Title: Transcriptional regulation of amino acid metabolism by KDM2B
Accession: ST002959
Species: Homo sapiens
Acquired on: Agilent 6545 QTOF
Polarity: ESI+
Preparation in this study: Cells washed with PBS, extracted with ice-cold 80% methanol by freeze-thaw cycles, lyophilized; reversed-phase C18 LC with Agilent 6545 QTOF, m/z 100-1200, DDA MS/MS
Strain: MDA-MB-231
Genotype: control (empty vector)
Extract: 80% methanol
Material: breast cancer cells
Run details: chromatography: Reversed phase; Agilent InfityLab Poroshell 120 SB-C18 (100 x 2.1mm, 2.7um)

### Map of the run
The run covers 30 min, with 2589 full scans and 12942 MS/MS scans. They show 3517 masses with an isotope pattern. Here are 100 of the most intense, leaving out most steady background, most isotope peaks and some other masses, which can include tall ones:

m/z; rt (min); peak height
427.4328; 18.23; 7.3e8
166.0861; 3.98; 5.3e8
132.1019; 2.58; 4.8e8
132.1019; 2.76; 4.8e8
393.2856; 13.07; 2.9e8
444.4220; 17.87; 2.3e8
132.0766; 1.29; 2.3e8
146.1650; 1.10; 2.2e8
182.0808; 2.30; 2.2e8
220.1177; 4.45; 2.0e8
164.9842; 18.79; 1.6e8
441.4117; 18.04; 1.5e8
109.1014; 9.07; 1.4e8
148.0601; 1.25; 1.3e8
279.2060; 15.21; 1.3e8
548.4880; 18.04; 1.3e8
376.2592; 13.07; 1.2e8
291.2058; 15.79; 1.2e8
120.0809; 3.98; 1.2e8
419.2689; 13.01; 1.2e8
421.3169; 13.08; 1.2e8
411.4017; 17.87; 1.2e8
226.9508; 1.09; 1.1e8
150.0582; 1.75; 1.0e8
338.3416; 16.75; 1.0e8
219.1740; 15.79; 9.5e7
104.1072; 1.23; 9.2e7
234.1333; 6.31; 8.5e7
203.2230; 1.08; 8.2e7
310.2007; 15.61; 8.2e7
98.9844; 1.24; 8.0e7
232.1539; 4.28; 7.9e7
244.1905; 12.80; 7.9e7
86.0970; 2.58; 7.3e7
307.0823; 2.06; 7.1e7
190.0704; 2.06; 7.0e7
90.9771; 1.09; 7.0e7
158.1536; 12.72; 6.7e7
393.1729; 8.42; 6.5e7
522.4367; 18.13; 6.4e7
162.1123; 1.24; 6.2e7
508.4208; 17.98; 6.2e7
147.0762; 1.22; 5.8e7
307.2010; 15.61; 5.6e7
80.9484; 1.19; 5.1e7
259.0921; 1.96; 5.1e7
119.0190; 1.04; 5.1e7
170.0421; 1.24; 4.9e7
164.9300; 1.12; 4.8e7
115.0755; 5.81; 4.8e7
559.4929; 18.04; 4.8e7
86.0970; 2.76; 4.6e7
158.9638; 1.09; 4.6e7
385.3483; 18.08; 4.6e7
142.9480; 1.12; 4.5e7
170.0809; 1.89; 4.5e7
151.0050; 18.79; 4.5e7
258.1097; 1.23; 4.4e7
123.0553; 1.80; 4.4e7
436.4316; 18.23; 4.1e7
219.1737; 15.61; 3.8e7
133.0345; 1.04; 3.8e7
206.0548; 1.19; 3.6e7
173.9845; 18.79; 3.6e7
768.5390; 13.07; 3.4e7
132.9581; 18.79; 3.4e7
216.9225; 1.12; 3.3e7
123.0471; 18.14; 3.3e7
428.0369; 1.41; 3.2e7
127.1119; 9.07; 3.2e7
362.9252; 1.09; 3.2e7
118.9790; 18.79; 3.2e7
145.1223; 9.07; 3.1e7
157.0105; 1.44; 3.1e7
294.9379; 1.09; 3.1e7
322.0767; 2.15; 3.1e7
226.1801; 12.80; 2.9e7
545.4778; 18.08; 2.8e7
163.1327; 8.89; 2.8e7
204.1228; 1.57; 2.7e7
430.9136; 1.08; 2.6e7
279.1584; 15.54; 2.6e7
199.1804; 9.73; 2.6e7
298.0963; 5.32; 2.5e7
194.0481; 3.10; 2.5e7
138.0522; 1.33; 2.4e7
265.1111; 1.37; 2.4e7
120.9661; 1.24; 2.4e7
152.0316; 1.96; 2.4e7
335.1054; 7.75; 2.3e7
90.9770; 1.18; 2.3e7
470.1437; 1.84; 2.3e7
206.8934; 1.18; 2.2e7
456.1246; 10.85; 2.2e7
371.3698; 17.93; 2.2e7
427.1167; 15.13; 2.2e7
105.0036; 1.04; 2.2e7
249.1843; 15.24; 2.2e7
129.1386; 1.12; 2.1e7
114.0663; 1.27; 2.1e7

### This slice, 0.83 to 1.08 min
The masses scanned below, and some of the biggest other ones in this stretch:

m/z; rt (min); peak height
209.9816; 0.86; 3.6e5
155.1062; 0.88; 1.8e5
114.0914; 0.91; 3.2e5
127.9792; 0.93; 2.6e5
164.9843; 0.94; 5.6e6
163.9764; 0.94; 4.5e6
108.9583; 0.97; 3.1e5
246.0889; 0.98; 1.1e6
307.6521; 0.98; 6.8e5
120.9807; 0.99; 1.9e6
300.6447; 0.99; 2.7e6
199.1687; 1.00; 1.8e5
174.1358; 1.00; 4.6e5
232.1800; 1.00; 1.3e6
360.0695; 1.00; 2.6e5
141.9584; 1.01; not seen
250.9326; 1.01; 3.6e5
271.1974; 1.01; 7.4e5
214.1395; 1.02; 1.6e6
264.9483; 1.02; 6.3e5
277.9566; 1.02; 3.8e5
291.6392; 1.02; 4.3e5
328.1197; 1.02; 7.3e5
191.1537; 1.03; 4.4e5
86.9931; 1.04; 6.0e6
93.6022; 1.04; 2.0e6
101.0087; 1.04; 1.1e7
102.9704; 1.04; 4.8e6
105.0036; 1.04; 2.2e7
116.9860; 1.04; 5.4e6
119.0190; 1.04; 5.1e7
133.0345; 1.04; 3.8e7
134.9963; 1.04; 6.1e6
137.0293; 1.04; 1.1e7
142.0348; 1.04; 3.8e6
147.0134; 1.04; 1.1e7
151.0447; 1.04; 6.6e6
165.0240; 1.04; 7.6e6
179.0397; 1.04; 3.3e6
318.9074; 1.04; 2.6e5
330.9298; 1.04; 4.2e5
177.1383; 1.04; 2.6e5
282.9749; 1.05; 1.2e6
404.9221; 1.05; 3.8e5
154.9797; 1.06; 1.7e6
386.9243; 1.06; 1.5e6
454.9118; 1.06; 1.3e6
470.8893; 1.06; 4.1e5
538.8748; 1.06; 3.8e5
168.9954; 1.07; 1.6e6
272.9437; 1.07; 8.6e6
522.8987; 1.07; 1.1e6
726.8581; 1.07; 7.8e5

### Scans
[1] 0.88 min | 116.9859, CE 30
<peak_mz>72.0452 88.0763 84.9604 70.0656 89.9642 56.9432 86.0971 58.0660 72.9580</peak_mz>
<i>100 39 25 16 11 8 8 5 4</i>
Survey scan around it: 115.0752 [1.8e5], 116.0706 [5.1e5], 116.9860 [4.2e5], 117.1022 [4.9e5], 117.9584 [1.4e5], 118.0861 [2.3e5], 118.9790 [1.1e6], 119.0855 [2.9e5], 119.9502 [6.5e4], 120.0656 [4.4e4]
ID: Reads as inorganic or metal-containing ion. A better scan would help confirm this. Estimated probability 0.78. The spectrum may be mixed.

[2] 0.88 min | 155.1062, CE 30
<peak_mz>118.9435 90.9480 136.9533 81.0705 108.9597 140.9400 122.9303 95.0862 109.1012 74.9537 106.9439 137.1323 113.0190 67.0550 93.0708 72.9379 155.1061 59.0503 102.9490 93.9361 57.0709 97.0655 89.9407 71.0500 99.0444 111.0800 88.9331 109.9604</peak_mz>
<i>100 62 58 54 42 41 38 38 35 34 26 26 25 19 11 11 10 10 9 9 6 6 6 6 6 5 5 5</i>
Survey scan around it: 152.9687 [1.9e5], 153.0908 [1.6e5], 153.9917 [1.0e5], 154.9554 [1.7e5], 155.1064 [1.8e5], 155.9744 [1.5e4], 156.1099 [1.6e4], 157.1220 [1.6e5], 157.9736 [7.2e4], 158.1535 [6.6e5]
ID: Ion C9H15O2+, likely [M+H]+ of C9H14O2; structure open. Much of the strong signal is not assigned to this ion.

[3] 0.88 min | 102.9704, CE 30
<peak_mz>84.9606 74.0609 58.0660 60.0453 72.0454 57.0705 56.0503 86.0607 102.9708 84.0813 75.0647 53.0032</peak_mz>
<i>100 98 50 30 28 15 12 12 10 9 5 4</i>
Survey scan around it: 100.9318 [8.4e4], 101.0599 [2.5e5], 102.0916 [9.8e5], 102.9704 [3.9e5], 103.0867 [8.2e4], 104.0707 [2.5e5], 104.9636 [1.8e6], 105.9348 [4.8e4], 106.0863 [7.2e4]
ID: Neutral losses: H2O to 84.9606. No confident formula. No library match.

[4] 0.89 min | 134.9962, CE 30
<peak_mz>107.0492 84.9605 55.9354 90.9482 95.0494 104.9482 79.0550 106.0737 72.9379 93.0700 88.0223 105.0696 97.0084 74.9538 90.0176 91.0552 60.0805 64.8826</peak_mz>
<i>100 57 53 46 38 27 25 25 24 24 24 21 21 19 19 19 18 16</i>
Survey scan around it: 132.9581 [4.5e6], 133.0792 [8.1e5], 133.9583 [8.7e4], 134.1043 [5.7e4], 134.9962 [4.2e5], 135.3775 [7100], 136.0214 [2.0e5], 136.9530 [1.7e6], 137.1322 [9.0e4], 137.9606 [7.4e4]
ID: Reads as inorganic or metal-containing ion. A better scan would help confirm this. Estimated probability 0.78.

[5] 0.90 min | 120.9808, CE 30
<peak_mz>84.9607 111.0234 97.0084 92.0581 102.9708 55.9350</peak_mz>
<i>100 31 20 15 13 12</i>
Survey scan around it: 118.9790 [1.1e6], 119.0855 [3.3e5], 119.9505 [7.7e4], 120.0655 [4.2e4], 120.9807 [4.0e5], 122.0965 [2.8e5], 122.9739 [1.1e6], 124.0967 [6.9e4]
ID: Reads as inorganic or metal-containing ion. A better scan would help confirm this. Estimated probability 0.78.

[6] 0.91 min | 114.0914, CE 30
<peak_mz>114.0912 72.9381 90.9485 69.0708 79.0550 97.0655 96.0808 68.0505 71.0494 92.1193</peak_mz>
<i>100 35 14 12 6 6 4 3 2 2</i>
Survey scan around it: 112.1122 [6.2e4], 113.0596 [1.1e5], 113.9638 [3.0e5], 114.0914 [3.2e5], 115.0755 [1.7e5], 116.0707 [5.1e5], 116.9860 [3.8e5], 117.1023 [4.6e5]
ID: Ion C6H12NO+, likely [M+H]+ of C6H11NO; structure open.

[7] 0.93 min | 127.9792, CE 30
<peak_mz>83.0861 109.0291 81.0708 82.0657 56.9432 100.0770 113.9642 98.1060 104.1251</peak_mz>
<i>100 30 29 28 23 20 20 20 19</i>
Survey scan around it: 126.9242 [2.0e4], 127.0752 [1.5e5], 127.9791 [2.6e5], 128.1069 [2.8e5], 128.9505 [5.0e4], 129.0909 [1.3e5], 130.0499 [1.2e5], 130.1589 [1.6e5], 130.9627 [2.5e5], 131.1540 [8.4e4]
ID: No confident formula. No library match. The spectrum may be mixed.

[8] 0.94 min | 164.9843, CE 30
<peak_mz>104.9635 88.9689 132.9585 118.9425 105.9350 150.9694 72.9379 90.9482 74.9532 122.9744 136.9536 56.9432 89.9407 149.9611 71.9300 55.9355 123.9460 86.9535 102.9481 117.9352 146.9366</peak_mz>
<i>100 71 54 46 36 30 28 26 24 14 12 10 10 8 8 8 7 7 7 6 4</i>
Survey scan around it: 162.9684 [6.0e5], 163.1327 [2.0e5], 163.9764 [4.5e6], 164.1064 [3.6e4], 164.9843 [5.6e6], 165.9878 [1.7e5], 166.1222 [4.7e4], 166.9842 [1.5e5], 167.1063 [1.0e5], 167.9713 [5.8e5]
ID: Reads as inorganic or metal-containing ion. Estimated probability 0.80.

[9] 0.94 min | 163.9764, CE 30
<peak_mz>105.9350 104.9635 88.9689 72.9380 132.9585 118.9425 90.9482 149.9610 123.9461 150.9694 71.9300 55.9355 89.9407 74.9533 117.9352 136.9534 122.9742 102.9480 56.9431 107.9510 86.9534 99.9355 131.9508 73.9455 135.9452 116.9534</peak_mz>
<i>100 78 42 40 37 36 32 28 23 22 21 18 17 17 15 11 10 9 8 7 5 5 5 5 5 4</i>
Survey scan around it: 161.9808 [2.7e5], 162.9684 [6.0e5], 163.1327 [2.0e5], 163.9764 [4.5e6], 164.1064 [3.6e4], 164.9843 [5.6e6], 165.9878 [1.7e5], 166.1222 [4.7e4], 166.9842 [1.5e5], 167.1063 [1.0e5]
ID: Reads as inorganic or metal-containing ion. Estimated probability 0.80.

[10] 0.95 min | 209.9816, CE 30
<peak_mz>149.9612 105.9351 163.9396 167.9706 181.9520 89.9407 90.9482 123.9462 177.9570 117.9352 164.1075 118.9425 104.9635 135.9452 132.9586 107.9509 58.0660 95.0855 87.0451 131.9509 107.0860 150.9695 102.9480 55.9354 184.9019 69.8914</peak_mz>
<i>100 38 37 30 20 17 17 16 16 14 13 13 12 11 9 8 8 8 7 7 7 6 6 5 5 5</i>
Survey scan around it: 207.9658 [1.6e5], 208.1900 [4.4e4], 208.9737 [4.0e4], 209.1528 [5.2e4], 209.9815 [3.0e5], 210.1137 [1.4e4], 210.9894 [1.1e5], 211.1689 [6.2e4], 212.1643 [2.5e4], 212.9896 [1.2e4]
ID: Reads as inorganic or metal-containing ion. Estimated probability 0.80.

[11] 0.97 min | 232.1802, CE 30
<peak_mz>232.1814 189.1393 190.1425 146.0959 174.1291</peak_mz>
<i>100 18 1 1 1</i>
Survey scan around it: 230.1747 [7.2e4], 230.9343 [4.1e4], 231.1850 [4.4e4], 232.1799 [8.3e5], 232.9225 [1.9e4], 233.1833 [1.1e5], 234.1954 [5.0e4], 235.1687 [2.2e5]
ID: Tentative composition C14H22N3+. Estimated probability 0.81.
Peaks: 174.1291 C12H16N+ (C2H6N2 lost) | 189.1393 C12H17N2+ (C2H5N lost) | 232.1814 C14H22N3+ precursor

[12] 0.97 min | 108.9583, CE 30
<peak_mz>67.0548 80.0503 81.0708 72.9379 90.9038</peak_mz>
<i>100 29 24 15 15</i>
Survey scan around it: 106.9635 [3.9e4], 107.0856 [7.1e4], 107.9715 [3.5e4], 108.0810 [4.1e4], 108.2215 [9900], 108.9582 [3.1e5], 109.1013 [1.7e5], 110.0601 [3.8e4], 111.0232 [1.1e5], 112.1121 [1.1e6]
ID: Neutral losses: 2 H2O to 72.9379. No confident formula. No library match.

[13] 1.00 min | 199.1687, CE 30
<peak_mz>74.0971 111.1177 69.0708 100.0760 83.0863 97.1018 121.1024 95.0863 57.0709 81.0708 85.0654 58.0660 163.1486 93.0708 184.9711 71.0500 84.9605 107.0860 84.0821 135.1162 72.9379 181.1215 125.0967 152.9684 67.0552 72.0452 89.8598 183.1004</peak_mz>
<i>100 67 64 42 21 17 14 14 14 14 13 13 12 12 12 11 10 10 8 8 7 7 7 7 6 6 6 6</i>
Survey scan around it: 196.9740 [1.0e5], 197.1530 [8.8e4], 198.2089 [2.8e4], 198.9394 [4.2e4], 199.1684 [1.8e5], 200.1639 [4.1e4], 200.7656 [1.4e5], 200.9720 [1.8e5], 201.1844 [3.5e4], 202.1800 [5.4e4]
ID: Ion C12H23O2+, likely [M+H]+ of C12H22O2; structure open. Estimated probability 0.96.
Peaks: 57.0709 C4H9+ (C8H14O2 lost) | 67.0552 C5H7+ (C7H16O2 lost) | 69.0708 C5H9+ (C7H14O2 lost) | 71.0500 C4H7O+ (C8H16O lost) | 81.0708 C6H9+ (C6H14O2 lost) | 83.0863 C6H11+ (C6H12O2 lost) | 85.0654 C5H9O+ (C7H14O lost) | 93.0708 C7H9+ | 95.0863 C7H11+ (C5H12O2 lost) | 97.1018 C7H13+ (C5H10O2 lost) | 107.0860 C8H11+ | 111.1177 C8H15+ (C4H8O2 lost) | 121.1024 C9H13+ | 125.0967 C8H13O+ (C4H10O lost) | 163.1486 C12H19+ (2 H2O lost)

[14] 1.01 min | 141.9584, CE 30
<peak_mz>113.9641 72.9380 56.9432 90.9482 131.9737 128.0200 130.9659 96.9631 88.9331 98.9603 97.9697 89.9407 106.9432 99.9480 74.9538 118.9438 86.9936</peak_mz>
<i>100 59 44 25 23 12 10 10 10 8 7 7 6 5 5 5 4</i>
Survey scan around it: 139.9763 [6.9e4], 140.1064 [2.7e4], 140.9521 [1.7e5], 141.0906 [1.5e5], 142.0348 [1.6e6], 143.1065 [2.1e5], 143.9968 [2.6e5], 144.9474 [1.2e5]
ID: Reads as inorganic or metal-containing ion. Estimated probability 0.80.

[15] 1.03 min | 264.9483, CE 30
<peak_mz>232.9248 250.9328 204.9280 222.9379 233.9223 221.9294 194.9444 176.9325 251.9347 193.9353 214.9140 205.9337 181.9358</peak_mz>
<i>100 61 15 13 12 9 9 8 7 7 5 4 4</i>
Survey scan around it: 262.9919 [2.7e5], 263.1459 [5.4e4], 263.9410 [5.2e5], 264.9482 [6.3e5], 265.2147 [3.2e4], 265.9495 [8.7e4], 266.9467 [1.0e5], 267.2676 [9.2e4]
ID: Reads as inorganic or metal-containing ion. Estimated probability 0.65.

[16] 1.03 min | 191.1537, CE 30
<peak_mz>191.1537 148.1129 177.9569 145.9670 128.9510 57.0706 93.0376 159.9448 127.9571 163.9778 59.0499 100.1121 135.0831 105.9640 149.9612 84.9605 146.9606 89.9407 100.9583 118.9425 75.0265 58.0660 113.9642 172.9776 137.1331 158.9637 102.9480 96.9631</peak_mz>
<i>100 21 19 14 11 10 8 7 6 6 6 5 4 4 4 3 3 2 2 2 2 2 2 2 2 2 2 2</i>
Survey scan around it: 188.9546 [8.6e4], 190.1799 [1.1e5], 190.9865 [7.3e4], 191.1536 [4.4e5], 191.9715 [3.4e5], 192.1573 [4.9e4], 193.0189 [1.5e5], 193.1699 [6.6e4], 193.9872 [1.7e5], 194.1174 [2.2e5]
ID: By mass alone: 148.1129 C10H14N+, 137.1331 C10H17+, 100.1121 C6H14N+, 57.0706 C4H9+. No confident formula. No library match.

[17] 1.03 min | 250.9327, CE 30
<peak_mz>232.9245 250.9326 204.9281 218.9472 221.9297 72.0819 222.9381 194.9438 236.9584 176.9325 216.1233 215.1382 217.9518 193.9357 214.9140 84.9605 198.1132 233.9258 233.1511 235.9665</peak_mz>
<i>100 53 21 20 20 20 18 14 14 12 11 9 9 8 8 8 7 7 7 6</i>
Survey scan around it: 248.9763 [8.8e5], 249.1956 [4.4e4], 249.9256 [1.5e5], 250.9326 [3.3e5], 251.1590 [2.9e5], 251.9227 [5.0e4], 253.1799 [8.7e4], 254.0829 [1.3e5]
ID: Tentative composition C8H5Cl2O3S+.

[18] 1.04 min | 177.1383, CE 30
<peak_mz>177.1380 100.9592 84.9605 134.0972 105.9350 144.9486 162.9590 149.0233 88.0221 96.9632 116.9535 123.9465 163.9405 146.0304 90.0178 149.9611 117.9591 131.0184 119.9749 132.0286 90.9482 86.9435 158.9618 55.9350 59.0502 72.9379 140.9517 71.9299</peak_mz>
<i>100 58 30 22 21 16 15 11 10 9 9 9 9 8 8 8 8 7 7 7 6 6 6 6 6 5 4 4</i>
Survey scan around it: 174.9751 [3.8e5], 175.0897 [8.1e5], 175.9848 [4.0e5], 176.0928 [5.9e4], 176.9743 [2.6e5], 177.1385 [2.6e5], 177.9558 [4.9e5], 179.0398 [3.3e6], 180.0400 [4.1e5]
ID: Tentative composition C11H17N2+. This spectrum alone may not be enough to confirm it. Much of the strong signal is not assigned to this ion. The spectrum may be mixed.

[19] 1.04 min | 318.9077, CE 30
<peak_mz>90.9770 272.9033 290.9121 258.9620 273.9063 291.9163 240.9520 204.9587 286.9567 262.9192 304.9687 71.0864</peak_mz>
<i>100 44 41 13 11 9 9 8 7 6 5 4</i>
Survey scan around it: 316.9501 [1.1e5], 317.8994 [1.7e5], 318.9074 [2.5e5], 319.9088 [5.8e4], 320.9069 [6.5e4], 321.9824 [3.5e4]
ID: Reads as inorganic or metal-containing ion. Estimated probability 0.80.

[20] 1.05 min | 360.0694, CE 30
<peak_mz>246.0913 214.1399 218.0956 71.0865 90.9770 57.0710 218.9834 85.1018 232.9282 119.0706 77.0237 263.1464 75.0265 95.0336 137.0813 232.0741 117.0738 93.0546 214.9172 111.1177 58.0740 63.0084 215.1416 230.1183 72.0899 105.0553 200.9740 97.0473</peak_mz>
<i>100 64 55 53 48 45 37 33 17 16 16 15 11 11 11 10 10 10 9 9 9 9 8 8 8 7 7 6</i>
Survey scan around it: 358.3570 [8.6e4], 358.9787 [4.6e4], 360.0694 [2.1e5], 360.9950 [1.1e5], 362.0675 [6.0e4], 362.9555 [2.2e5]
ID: By mass alone: 137.0813 C5H13O4+, 119.0706 C5H11O3+, 111.1177 C8H15+, 105.0553 C4H9O3+, 93.0546 C3H9O3+, 85.1018 C6H13+, 77.0237 C2H5O3+. No confident formula. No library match.

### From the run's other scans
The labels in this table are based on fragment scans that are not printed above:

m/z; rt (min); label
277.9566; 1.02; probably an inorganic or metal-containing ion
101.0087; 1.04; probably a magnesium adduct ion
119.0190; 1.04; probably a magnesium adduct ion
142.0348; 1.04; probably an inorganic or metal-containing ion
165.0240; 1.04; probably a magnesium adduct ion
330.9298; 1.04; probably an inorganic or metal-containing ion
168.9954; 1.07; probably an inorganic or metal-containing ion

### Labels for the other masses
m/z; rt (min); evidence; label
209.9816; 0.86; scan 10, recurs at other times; probably an inorganic or metal-containing ion (perhaps background, or a peak's tail)
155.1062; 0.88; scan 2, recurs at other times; probably C9H14O2 [M+H]+ (the spectrum may be mixed) (perhaps background, or a peak's tail)
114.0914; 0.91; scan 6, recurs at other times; probably C6H11NO [M+H]+ (perhaps background, or a peak's tail)
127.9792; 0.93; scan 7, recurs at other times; unlabelled (perhaps background, or a peak's tail)
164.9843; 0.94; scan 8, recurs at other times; probably an inorganic or metal-containing ion (perhaps background, or a peak's tail)
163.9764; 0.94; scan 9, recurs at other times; probably an inorganic or metal-containing ion (perhaps background, or a peak's tail)
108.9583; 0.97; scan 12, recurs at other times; unlabelled (perhaps background, or a peak's tail)
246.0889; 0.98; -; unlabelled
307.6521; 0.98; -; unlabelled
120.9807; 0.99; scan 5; probably an inorganic or metal-containing ion
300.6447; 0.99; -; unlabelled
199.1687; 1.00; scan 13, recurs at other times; probably C12H22O2 [M+H]+ (perhaps background, or a peak's tail)
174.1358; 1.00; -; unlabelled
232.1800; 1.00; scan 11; tentatively C14H22N3+
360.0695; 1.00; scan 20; unlabelled
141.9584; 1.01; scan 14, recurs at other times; probably an inorganic or metal-containing ion (not in the survey scan, so doubtful) (perhaps background, or a peak's tail)
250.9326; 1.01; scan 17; tentatively C8H5Cl2O3S+
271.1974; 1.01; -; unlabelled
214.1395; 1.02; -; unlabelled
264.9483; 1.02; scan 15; probably an inorganic or metal-containing ion
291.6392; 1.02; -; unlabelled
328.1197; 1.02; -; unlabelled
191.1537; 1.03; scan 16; unlabelled
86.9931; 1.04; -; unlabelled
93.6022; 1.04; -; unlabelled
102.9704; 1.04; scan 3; unlabelled
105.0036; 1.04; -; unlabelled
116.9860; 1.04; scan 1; probably an inorganic or metal-containing ion
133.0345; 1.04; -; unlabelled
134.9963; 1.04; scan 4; probably an inorganic or metal-containing ion
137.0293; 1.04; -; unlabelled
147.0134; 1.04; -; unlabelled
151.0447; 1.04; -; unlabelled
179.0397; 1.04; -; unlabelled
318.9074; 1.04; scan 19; probably an inorganic or metal-containing ion
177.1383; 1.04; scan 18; tentatively C11H17N2+ (the spectrum may be mixed)
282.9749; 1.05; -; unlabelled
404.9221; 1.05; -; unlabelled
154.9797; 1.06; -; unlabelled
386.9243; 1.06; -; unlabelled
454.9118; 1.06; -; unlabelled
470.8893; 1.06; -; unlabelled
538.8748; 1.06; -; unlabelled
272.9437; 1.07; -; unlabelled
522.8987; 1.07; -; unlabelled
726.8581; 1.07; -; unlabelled